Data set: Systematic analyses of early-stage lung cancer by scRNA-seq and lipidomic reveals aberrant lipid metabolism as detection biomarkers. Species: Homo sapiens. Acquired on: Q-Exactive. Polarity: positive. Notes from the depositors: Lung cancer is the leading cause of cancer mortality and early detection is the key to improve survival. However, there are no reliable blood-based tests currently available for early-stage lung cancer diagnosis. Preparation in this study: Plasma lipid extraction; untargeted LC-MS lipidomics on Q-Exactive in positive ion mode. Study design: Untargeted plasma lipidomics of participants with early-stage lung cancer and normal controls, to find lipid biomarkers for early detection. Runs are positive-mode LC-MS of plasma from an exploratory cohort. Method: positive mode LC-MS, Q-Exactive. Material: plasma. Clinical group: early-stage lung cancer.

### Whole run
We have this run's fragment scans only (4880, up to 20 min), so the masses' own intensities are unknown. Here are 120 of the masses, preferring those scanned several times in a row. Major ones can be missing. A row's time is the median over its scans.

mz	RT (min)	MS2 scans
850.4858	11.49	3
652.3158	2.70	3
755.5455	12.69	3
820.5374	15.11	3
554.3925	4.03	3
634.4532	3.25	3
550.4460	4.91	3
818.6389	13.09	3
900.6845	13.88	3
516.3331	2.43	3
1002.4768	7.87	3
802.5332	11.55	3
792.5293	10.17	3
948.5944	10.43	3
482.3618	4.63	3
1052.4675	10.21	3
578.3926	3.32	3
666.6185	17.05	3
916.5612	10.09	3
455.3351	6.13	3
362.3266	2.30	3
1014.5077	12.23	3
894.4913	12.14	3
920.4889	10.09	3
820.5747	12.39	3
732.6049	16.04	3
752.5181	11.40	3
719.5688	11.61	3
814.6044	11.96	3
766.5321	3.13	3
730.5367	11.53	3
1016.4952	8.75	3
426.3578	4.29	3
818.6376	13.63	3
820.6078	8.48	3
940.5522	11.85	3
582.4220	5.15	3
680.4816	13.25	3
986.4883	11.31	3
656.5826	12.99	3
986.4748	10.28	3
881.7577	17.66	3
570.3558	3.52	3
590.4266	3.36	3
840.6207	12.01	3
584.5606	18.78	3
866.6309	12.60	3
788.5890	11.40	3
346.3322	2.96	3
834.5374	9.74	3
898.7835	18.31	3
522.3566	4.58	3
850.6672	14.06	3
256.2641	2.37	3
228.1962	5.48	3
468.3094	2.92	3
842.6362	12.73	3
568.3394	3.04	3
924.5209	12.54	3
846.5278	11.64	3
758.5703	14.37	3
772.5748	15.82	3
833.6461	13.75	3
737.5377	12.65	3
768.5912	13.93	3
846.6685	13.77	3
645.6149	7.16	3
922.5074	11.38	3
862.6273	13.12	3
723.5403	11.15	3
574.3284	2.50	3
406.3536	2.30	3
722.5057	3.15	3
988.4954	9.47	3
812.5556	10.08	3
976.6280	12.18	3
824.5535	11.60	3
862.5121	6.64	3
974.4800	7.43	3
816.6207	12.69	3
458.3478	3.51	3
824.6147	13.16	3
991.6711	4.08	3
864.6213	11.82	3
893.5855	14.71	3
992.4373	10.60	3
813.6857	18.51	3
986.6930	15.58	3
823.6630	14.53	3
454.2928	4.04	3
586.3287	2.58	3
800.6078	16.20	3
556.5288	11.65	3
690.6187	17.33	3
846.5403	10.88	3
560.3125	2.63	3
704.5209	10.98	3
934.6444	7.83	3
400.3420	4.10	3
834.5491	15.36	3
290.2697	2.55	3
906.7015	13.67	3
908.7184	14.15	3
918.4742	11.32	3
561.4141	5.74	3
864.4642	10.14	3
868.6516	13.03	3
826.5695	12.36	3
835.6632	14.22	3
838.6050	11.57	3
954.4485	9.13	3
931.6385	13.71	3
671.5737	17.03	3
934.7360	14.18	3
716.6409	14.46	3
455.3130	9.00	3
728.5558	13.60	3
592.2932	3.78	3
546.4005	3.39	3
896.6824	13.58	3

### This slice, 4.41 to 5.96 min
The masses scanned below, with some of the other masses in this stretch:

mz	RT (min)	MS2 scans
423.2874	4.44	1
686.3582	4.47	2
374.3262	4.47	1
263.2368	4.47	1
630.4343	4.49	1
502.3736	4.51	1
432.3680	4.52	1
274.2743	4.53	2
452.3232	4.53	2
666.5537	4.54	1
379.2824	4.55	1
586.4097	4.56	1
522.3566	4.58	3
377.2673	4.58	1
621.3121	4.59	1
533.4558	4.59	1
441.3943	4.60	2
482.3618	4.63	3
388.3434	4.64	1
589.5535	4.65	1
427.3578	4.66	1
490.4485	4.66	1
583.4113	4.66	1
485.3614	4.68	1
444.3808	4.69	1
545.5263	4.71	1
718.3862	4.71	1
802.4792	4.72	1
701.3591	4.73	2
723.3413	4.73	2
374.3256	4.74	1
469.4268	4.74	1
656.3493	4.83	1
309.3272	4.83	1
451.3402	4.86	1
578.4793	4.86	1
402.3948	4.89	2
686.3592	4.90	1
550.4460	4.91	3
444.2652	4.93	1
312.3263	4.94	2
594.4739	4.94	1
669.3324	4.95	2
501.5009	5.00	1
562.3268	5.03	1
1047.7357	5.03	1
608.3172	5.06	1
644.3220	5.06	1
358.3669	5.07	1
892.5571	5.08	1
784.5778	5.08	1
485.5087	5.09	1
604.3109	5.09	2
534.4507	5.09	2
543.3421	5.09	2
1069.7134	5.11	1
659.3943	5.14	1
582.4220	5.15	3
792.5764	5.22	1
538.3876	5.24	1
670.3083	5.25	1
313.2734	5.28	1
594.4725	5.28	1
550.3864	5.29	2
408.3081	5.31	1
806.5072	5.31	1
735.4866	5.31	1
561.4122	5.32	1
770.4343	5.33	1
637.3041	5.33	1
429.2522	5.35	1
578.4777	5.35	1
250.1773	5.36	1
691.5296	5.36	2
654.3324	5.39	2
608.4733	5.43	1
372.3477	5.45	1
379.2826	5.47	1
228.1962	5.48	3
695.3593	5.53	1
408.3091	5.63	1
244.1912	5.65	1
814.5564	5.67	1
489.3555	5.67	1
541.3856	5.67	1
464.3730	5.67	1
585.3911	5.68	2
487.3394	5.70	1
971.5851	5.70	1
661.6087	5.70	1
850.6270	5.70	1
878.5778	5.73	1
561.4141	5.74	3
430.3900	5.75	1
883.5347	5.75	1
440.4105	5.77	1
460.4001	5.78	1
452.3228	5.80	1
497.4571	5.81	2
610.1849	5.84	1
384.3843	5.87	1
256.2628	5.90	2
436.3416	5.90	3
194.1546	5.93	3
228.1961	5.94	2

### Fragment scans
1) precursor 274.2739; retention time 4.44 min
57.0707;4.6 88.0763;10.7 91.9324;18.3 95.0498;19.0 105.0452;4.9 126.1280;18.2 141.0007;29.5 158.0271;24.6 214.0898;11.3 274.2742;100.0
Composition C16H36NO2+; not identified further.

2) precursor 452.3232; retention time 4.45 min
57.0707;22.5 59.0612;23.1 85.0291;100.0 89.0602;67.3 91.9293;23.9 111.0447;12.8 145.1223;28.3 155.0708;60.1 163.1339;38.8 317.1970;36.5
Tentatively Bis[2-(2-butoxyethoxy)ethyl] hexandioate, CCCCOCCOCCOC(=O)CCCCC(=O)OCCOCCOCCCC (C22H42O8, [M+NH4]+). Estimated probability 0.68.
Possible structures for C22H42O8 [M+NH4]+ (probability): Bis[2-(2-butoxyethoxy)ethyl] hexandioate, CCCCOCCOCCOC(=O)CCCCC(=O)OCCOCCOCCCC 0.68; bis[2-(2-butoxyethoxy)ethyl] 2-propylpropanedioate, CCCCOCCOCCOC(=O)C(CCC)C(=O)OCCOCCOCCCC 0.09; bis[2-(2-butoxyethoxy)ethyl] 2-methylpentanedioate, CCCCOCCOCCOC(=O)CCC(C)C(=O)OCCOCCOCCCC 0.04; bis[2-(2-butoxyethoxy)ethyl] 3-methylpentanedioate, CCCCOCCOCCOC(=O)CC(C)CC(=O)OCCOCCOCCCC 0.03; not listed 0.16
Assigned peaks: 57.0707 = C4H9+; 85.0291 = C4H5O2+; 89.0602 = C4H9O2+; 111.0447 = C6H7O2+; 145.1223 = C8H17O2+; 155.0708 = C8H11O3+; 163.1339 = C8H19O3+

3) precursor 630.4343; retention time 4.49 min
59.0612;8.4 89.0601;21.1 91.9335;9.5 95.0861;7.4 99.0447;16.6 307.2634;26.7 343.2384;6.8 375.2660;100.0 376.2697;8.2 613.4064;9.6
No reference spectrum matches. Ranked ion formulas (unconfirmed): C32H60N3O9+ 0.14; C35H61NNaO7+ 0.14. Small ions: 95.0861 C7H11+, 89.0601 C4H9O2+, 59.0612 C2H7N2+. Often a marker: 89.0601 (polyethylene glycol unit); isomers are possible.

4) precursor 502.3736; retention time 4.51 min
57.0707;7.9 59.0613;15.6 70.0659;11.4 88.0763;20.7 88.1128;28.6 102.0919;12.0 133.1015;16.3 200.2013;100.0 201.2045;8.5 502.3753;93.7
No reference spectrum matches. Ranked ion formulas (unconfirmed): C27H52NO7+ 0.68. Assuming C27H52NO7+: fragment formulas: 200.2013 C12H26NO+, 133.1015 C10H13+, 57.0707 C4H9+.

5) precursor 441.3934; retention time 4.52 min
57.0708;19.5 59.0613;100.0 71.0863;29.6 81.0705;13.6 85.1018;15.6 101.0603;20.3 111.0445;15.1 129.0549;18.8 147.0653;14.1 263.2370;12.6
Ion C27H53O4+, likely [M+H]+ of C27H52O4; structure open. Estimated probability 0.87. Likely class: Fatty Acyls.
Assigned peaks: 57.0708 = C4H9+; 71.0863 = C5H11+; 81.0705 = C6H9+; 85.1018 = C6H13+; 101.0603 = C5H9O2+; 111.0445 = C6H7O2+; 129.0549 = C6H9O3+; 147.0653 = C6H11O4+

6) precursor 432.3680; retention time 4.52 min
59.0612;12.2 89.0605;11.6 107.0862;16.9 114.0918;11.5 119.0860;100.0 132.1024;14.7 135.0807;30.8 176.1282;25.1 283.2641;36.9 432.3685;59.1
Ion C24H50NO5+, likely [M+H]+ of C24H49NO5; structure open. Estimated probability 0.74.
Possible structures for C24H49NO5 [M+H]+ (probability): CCCCCCCCCCCCCCCC(=O)OCCN(CCO)CCOCCO (in silico) 0.13; CCCCCCCCCCCCCCCC(=O)OCCOCCN(CCO)CCO (in silico) 0.04; not listed 0.83
Assigned peaks: 107.0862 = C8H11+; 114.0918 = C6H12NO+; 119.0860 = C9H11+; 132.1024 = C6H14NO2+; 135.0807 = C9H11O+; 176.1282 = C8H18NO3+; 283.2641 = C18H35O2+; 432.3685 = C24H50NO5+ precursor

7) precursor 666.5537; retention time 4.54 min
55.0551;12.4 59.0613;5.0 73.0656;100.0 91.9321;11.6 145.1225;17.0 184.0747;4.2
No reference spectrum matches. Ranked ion formulas (unconfirmed): C36H76NO9+ 0.27. Small ions: 59.0613 C2H7N2+, 55.0551 C4H7+.

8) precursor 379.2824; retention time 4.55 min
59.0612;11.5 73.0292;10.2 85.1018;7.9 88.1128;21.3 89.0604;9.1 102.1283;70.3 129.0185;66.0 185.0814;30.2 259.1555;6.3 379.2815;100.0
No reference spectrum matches. No formula scored well. Small ions: 102.1283 C6H16N+, 89.0604 C4H9O2+, 88.1128 C5H14N+, 85.1018 C6H13+, 73.0292 C3H5O2+, 59.0612 C2H7N2+.

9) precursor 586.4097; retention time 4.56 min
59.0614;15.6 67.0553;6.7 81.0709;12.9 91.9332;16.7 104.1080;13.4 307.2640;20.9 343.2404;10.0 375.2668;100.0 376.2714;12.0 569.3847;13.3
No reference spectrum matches. No formula scored well. Precursor loses NH3 to 569.3847. Small ions: 104.1080 C5H14NO+, 81.0709 C6H9+, 67.0553 C5H7+, 59.0614 C2H7N2+.

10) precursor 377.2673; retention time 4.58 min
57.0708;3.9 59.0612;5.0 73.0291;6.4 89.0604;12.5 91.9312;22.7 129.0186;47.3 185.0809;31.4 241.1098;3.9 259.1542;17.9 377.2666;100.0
Probably MG 18:2, C21H38O4, as [M+Na]+. This ion alone may not settle the call. Estimated probability 0.86.
Assigned peaks: 57.0708 = C4H9+; 73.0291 = C3H5O2+; 129.0186 = C5H5O4+; 377.2666 = C21H38NaO4+ precursor

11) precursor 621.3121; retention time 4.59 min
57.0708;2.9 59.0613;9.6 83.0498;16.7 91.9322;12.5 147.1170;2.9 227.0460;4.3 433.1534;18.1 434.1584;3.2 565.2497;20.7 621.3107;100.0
Best ion formula, uncertain: C33H51O7P2+. Estimated probability 0.58.
Assigned peaks: 57.0708 = C4H9+; 83.0498 = C5H7O+; 147.1170 = C11H15+; 433.1534 = C19H31O7P2+; 565.2497 = C29H43O7P2+; 621.3107 = C33H51O7P2+ precursor

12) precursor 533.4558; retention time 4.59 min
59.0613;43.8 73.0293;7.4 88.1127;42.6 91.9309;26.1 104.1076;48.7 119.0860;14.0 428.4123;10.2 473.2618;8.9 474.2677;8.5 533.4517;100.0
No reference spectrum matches. No formula scored well. Small ions: 119.0860 C9H11+, 104.1076 C5H14NO+, 88.1127 C5H14N+, 73.0293 C3H5O2+, 59.0613 C2H7N2+. Often a marker: 104.1076 (choline); isomers are possible.

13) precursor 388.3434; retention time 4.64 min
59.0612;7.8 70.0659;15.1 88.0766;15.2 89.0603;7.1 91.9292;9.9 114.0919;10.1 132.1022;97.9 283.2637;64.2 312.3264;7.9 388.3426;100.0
[M+H]+ of C22H45NO4; a weak lead is 2-[bis(2-hydroxyethyl)amino]ethyl hexadecanoate, CCCCCCCCCCCCCCCC(=O)OCCN(CCO)CCO or something close to it. Estimated probability 0.54.
Assigned peaks: 70.0659 = C4H8N+; 88.0766 = C4H10NO+; 114.0919 = C6H12NO+; 132.1022 = C6H14NO2+; 283.2637 = C18H35O2+; 312.3264 = C20H42NO+; 388.3426 = C22H46NO4+ precursor

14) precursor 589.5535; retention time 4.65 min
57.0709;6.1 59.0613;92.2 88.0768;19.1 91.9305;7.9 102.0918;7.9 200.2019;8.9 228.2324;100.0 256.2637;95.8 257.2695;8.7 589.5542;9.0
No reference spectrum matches. Ranked ion formulas (unconfirmed): C34H73N2O5+ 0.26. Small ions: 88.0768 C4H10NO+, 59.0613 C2H7N2+, 57.0709 C4H9+.

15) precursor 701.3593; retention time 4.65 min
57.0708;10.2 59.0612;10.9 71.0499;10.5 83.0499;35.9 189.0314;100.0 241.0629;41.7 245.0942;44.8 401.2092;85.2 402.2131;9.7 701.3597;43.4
Best ion formula, uncertain: C35H59O10P2+. Estimated probability 0.58.
Possible structures for C35H58O10P2 [M+H]+ (probability): COP(=O)(OCC(CO)(CO)COP(=O)(OC)Oc1ccc(C(C)(C)C)cc1C(C)(C)C)Oc1ccc(C(C)(C)C)cc1C(C)(C)C (in silico) 0.14; not listed 0.86
Assigned peaks: 57.0708 = C4H9+; 71.0499 = C4H7O+; 83.0499 = C5H7O+; 189.0314 = C7H10O4P+; 241.0629 = C11H14O4P+; 245.0942 = C11H18O4P+; 401.2092 = C20H34O6P+; 701.3597 = C35H59O10P2+ precursor

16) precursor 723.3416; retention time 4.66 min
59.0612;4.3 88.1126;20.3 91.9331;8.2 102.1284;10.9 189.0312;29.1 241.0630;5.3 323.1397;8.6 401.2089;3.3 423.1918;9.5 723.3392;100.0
Ion C35H58NaO10P2+, likely [M+Na]+ of C35H58O10P2; structure open. This ion alone may not settle the call. Estimated probability 0.70.

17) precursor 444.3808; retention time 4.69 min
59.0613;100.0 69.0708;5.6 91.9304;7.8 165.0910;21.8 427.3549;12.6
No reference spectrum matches. Ranked ion formulas (unconfirmed): C24H50N3O4+ 0.83. The first would be C24H49N3O4 as [M+H]+. Assuming C24H50N3O4+: assigned ions: 427.3549 C24H47N2O4+, 165.0910 C10H13O2+, 69.0708 C5H9+, 59.0613 C2H7N2+. Precursor loses NH3 to 427.3549.

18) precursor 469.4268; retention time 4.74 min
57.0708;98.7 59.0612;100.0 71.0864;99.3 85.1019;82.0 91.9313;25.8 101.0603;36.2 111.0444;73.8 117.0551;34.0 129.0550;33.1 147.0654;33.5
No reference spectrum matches. No formula scored well. Small ions: 117.0551 C5H9O3+, 85.1019 C6H13+, 71.0864 C5H11+, 59.0612 C2H7N2+, 57.0708 C4H9+.

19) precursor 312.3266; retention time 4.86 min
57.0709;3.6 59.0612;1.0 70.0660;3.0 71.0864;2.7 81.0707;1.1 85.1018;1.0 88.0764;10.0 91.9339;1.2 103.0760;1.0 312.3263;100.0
[M+H]+ of C20H41NO; a weak lead is 4-hexadecylmorpholine, CCCCCCCCCCCCCCCCN1CCOCC1 or something close to it. Estimated probability 0.53.
Assigned peaks: 57.0709 = C4H9+; 70.0660 = C4H8N+; 71.0864 = C5H11+; 81.0707 = C6H9+; 85.1018 = C6H13+; 88.0764 = C4H10NO+; 312.3263 = C20H42NO+ precursor

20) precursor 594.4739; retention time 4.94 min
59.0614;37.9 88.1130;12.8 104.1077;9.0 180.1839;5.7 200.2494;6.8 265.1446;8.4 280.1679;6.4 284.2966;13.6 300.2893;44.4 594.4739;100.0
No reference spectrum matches. No formula scored well. Small ions: 104.1077 C5H14NO+, 88.1130 C5H14N+, 59.0614 C2H7N2+. Often a marker: 104.1077 (choline); isomers are possible.

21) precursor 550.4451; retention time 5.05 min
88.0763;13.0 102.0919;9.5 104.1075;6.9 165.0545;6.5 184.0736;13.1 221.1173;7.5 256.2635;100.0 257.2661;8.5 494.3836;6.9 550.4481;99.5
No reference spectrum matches. Ranked ion formulas (unconfirmed): C33H60NO5+ 0.73. Assuming C33H60NO5+: fragment formulas: 494.3836 C29H52NO5+, 256.2635 C16H34NO+, 221.1173 C13H17O3+, 165.0545 C9H9O3+.

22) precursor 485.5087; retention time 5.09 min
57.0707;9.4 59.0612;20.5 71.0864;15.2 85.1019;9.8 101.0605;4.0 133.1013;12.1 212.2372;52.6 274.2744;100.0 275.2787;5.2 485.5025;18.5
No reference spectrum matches. No formula scored well. Small ions: 85.1019 C6H13+, 71.0864 C5H11+, 59.0612 C2H7N2+, 57.0707 C4H9+.

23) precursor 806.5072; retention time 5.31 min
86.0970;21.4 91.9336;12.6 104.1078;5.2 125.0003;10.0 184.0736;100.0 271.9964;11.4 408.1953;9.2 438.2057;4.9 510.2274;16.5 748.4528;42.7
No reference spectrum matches. No formula scored well. Small ions: 104.1078 C5H14NO+, 86.0970 C5H12N+.

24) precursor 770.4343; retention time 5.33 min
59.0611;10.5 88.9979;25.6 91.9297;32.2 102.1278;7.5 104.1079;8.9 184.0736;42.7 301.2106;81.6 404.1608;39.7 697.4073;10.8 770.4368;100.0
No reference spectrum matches. No formula scored well. Small ions: 104.1079 C5H14NO+, 102.1278 C6H16N+, 59.0611 C2H7N2+.

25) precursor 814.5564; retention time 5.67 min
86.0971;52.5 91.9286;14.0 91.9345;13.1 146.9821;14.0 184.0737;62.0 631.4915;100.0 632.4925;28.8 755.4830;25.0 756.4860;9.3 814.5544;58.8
Probably PC 34:1;O2, C42H82NO10P, as [M+Na]+. Estimated probability 0.77.
Assigned peaks: 86.0971 = C5H12N+; 146.9821 = C2H5NaO4P+; 755.4830 = C39H73NaO10P+; 814.5544 = C42H82NNaO10P+ precursor

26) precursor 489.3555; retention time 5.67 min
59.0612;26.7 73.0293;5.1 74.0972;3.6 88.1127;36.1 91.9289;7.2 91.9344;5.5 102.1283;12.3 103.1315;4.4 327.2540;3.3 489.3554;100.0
Best ion formula, uncertain: C28H50NaO5+. This ion alone may not settle the call.

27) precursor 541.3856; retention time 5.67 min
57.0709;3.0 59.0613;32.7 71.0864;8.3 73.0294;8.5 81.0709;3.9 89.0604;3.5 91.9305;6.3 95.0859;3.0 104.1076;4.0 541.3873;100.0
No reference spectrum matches. Ranked ion formulas (unconfirmed): C29H53N2O7+ 0.29. Small ions: 104.1076 C5H14NO+, 95.0859 C7H11+, 89.0604 C4H9O2+, 81.0709 C6H9+, 73.0294 C3H5O2+, 71.0864 C5H11+, 59.0613 C2H7N2+, 57.0709 C4H9+.

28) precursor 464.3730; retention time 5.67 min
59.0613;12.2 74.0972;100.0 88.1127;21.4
Best ion formula, uncertain: C28H50NO4+. This scan alone may not settle the call. Estimated probability 0.80.
Assigned peaks: 74.0972 = C4H12N+; 88.1127 = C5H14N+

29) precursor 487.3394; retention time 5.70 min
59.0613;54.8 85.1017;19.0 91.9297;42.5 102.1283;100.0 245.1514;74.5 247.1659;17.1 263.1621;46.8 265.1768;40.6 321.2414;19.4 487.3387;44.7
Best ion formula, uncertain: C25H52KO6+. This ion alone may not settle the call. Some main peaks are unassigned, so the spectrum may be mixed.

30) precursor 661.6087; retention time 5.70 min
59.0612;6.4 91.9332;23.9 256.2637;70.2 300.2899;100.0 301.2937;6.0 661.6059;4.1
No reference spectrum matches. Ranked ion formulas (unconfirmed): C38H81N2O6+ 0.15. Small ions: 59.0612 C2H7N2+.

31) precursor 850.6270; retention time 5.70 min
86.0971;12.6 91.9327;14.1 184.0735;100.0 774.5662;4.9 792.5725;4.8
Best ion formula, uncertain: C49H89NO8P+. This scan alone may not settle the call. Estimated probability 0.57.
Assigned peaks: 86.0971 = C5H12N+

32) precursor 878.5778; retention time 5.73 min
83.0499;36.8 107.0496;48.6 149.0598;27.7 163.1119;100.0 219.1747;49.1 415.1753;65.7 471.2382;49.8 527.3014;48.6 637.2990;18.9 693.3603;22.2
Ion C52H80NO10+, likely [M+NH4]+ of C52H76O10; structure open. Estimated probability 0.76. Likely class: Benzene and substituted derivatives.
Assigned peaks: 83.0499 = C5H7O+; 107.0496 = C7H7O+; 149.0598 = C9H9O2+; 163.1119 = C11H15O+; 219.1747 = C15H23O+; 415.1753 = C23H27O7+; 527.3014 = C31H43O7+; 637.2990 = C36H45O10+

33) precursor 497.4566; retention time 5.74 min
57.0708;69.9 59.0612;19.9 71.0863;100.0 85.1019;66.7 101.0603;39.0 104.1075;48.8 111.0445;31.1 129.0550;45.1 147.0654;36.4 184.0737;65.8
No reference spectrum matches. No formula scored well. Small ions: 104.1075 C5H14NO+, 85.1019 C6H13+, 71.0863 C5H11+, 59.0612 C2H7N2+, 57.0708 C4H9+. Often a marker: 104.1075 (choline); isomers are possible.

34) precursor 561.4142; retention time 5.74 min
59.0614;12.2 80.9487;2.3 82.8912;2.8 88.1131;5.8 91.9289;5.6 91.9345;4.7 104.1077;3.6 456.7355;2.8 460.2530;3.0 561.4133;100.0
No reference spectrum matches. No formula scored well. Small ions: 104.1077 C5H14NO+, 88.1131 C5H14N+, 59.0614 C2H7N2+. Often a marker: 104.1077 (choline); isomers are possible.

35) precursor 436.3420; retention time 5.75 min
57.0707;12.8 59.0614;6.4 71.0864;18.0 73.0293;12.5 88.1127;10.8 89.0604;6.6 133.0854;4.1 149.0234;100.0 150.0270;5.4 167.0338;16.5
Ion C26H46NO4+, likely [M+NH4]+ of C26H42O4; structure open. Estimated probability 0.89. Likely class: Benzene and substituted derivatives.
Possible structures for C26H42O4 [M+NH4]+ (probability): Dinonyl phthalate, CCCCCCCCCOC(=O)c1ccccc1C(=O)OCCCCCCCCC 0.11; Octyl decyl phthalate, CCCCCCCCCCOC(=O)c1ccccc1C(=O)OCCCCCCCC 0.05; 1-O-heptyl 2-O-undecyl benzene-1,2-dicarboxylate, CCCCCCCCCCCOC(=O)c1ccccc1C(=O)OCCCCCCC 0.04; bis(2-ethylheptyl) benzene-1,2-dicarboxylate, CCCCCC(CC)COC(=O)c1ccccc1C(=O)OCC(CC)CCCCC 0.03; not listed 0.77
Assigned peaks: 57.0707 = C4H9+; 71.0864 = C5H11+; 73.0293 = C3H5O2+; 149.0234 = C8H5O3+; 167.0338 = C8H7O4+

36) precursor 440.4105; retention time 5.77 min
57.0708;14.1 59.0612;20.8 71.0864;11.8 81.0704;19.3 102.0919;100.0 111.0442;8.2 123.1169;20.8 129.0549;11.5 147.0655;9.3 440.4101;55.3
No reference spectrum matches. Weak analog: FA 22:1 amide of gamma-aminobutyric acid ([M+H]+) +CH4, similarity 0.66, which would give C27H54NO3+. Ranked ion formulas (unconfirmed): C27H54NO3+ 0.60. The first would be C27H53NO3 as [M+H]+. Assuming C27H54NO3+: fragment formulas: 129.0549 C6H9O3+, 123.1169 C9H15+, 111.0442 C6H7O2+, 102.0919 C5H12NO+, 81.0704 C6H9+, 71.0864 C5H11+, 57.0708 C4H9+.

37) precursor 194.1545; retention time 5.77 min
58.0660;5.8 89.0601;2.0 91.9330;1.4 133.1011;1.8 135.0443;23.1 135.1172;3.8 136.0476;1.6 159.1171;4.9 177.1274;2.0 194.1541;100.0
Ion C12H20NO+, likely [M+H]+ of C12H19NO; structure open.

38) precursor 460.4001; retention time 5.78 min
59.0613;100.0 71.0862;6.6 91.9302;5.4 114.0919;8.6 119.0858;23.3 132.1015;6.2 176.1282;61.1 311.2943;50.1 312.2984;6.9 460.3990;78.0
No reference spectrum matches. No formula scored well. Small ions: 119.0858 C9H11+, 71.0862 C5H11+, 59.0613 C2H7N2+.

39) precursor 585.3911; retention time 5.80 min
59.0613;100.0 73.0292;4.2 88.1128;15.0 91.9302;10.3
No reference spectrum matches. Ranked ion formulas (unconfirmed): C34H53N2O6+ 0.10. Small ions: 88.1128 C5H14N+, 59.0613 C2H7N2+.

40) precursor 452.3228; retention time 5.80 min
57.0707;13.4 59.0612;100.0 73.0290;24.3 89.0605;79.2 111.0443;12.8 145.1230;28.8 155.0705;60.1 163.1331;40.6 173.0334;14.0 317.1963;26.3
Composition C22H46NO8+; not identified further. Estimated probability 0.97.
Assigned peaks: 57.0707 = C4H9+; 73.0290 = C3H5O2+; 89.0605 = C4H9O2+; 111.0443 = C6H7O2+; 145.1230 = C8H17O2+; 155.0705 = C8H11O3+; 163.1331 = C8H19O3+

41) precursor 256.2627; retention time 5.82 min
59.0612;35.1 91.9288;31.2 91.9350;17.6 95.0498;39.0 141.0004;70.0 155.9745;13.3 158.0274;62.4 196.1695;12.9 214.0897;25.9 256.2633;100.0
Best ion formula, uncertain: C16H34NO+. Some main peaks are unassigned, so the spectrum may be mixed.

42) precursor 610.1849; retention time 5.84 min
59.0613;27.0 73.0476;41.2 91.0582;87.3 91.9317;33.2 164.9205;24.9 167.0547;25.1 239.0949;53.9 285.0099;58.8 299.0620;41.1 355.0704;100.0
Reads as siloxane background ion. Estimated probability 0.95.

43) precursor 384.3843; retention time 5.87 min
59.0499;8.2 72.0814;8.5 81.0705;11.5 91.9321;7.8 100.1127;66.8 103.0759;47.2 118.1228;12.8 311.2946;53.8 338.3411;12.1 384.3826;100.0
[M+H]+ of C24H49NO2; a weak lead is Diethylaminoethyl stearate, CCCCCCCCCCCCCCCCCC(=O)OCCN(CC)CC or something close to it. Estimated probability 0.59. Likely class: Fatty Acyls.
Assigned peaks: 59.0499 = C3H7O+; 72.0814 = C4H10N+; 81.0705 = C6H9+; 100.1127 = C6H14N+; 103.0759 = C5H11O2+; 118.1228 = C6H16NO+; 311.2946 = C20H39O2+; 338.3411 = C22H44NO+; 384.3826 = C24H50NO2+ precursor

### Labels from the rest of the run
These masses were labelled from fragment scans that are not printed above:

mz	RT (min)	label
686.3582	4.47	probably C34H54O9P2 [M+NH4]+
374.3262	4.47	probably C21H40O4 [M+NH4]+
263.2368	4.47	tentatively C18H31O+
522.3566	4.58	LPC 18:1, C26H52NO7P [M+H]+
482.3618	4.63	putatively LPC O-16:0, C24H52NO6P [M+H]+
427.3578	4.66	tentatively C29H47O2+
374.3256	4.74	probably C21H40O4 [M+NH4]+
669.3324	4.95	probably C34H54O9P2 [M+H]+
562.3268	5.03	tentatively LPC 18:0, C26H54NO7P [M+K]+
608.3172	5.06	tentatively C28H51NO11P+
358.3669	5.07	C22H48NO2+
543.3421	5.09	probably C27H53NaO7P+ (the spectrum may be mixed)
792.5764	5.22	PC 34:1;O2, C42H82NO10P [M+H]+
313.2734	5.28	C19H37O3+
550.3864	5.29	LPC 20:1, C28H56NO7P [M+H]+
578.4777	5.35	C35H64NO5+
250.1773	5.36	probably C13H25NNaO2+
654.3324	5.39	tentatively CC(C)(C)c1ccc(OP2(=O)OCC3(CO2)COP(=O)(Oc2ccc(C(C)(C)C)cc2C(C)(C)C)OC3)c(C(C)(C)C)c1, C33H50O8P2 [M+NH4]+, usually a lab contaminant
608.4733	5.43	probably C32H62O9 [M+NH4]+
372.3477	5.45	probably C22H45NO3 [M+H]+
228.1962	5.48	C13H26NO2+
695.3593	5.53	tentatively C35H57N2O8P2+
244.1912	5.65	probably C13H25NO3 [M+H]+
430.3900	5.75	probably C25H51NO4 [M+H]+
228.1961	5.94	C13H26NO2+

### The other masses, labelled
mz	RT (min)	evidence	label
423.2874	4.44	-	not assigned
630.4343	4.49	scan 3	not assigned
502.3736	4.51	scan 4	not assigned
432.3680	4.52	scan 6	probably C24H49NO5 [M+H]+
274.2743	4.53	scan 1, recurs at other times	probably C16H36NO2+ (perhaps background, or a peak's tail)
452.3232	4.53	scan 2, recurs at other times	tentatively Bis[2-(2-butoxyethoxy)ethyl] hexandioate, C22H42O8 [M+NH4]+, usually a lab contaminant (perhaps background, or a peak's tail)
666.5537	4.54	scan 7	not assigned
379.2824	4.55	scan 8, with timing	probably [M+Na]+ of the molecule that gives 374.3262 (C21H40O4)
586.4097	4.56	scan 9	not assigned
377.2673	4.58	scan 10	likely MG 18:2, C21H38O4 [M+Na]+
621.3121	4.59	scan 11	tentatively C33H51O7P2+
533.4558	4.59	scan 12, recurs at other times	not assigned (perhaps background, or a peak's tail)
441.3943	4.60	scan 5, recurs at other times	probably C27H52O4 [M+H]+ (perhaps background, or a peak's tail)
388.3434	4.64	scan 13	tentatively 2-[bis(2-hydroxyethyl)amino]ethyl hexadecanoate or an isomer, C22H45NO4 [M+H]+, usually a lab contaminant
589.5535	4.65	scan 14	not assigned
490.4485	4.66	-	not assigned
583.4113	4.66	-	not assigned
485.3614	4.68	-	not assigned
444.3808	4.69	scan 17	not assigned
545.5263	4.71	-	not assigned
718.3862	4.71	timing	probably [M+NH4]+ of the molecule that gives 723.3413 (C35H58O10P2)
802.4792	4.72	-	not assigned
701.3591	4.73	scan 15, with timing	probably [M+H]+ of the molecule that gives 723.3413 (C35H58O10P2)
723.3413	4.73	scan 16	probably C35H58O10P2 [M+Na]+
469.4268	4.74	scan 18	not assigned
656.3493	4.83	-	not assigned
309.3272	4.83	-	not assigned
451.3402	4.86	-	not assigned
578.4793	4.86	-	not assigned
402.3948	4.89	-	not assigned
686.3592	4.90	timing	probably [M+NH4]+ of the molecule that gives 669.3324 (C34H54O9P2)
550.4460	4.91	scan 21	not assigned
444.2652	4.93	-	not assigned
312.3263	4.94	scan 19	tentatively 4-hexadecylmorpholine or an isomer, C20H41NO [M+H]+, usually a lab contaminant
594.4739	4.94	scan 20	not assigned
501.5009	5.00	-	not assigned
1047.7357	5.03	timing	probably [2M+H]+ of the molecule that gives 562.3268 (tentatively LPC 18:0)
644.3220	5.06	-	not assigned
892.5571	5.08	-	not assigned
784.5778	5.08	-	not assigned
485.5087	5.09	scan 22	not assigned
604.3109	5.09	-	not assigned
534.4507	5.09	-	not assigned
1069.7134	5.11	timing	probably [2M+Na]+ of the molecule that gives 562.3268 (tentatively LPC 18:0)
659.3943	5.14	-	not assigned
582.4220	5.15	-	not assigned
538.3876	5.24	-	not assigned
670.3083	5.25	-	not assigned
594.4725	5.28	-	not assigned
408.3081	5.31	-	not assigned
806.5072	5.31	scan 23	not assigned
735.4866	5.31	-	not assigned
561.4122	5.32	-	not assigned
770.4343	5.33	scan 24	not assigned
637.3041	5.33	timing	probably [M+H]+ of the molecule that gives 654.3324 (C33H50O8P2), usually a lab contaminant
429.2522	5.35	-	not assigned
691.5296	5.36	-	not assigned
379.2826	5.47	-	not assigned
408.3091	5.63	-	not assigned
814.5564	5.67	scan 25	likely PC 34:1;O2, C42H82NO10P [M+Na]+
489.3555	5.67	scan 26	tentatively C28H50NaO5+
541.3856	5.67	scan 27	not assigned
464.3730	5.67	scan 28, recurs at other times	tentatively C28H50NO4+ (perhaps background, or a peak's tail)
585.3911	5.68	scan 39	not assigned
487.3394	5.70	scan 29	tentatively C25H52KO6+ (the spectrum may be mixed)
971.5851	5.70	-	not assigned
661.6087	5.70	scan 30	not assigned
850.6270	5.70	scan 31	tentatively C49H89NO8P+
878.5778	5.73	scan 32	probably C52H76O10 [M+NH4]+
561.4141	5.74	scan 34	not assigned
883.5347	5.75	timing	probably [M+Na]+ of the molecule that gives 878.5778 (C52H76O10)
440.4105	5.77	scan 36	not assigned
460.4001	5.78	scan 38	not assigned
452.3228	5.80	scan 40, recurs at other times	C22H46NO8+ (perhaps background, or a peak's tail)
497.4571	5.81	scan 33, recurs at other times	not assigned (perhaps background, or a peak's tail)
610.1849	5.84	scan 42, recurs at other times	probably a siloxane background ion (perhaps background, or a peak's tail)
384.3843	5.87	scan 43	tentatively Diethylaminoethyl stearate or an isomer, C24H49NO2 [M+H]+, usually a lab contaminant
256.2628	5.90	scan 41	tentatively C16H34NO+ (the spectrum may be mixed)
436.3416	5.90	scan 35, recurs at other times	probably C26H42O4 [M+NH4]+ (perhaps background, or a peak's tail)
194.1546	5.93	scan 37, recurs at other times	probably C12H19NO [M+H]+ (perhaps background, or a peak's tail)

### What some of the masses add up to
- At 4.47 min, 2 masses probably come from one molecule, C21H40O4: 374.3262 [M+NH4]+ and 379.2824 [M+Na]+.
- At 4.73 min, 3 masses probably come from one molecule, C35H58O10P2: 723.3413 [M+Na]+, 701.3591 [M+H]+ and 718.3862 [M+NH4]+.
- At 4.95 min, 2 masses probably come from one molecule, C34H54O9P2: 669.3324 [M+H]+ and 686.3592 [M+NH4]+.
- At 5.03 min, 3 masses probably come from one molecule, tentatively LPC 18:0 (C26H54NO7P): 562.3268 [M+K]+, 1047.7357 [2M+H]+ and 1069.7134 [2M+Na]+.
- At 5.39 min, 2 masses probably come from one molecule, tentatively CC(C)(C)c1ccc(OP2(=O)OCC3(CO2)COP(=O)(Oc2ccc(C(C)(C)C)cc2C(C)(C)C)OC3)c(C(C)(C)C)c1 (C33H50O8P2), usually a lab contaminant: 654.3324 [M+NH4]+ and 637.3041 [M+H]+.
- At 5.73 min, 2 masses probably come from one molecule, C52H76O10: 878.5778 [M+NH4]+ and 883.5347 [M+Na]+.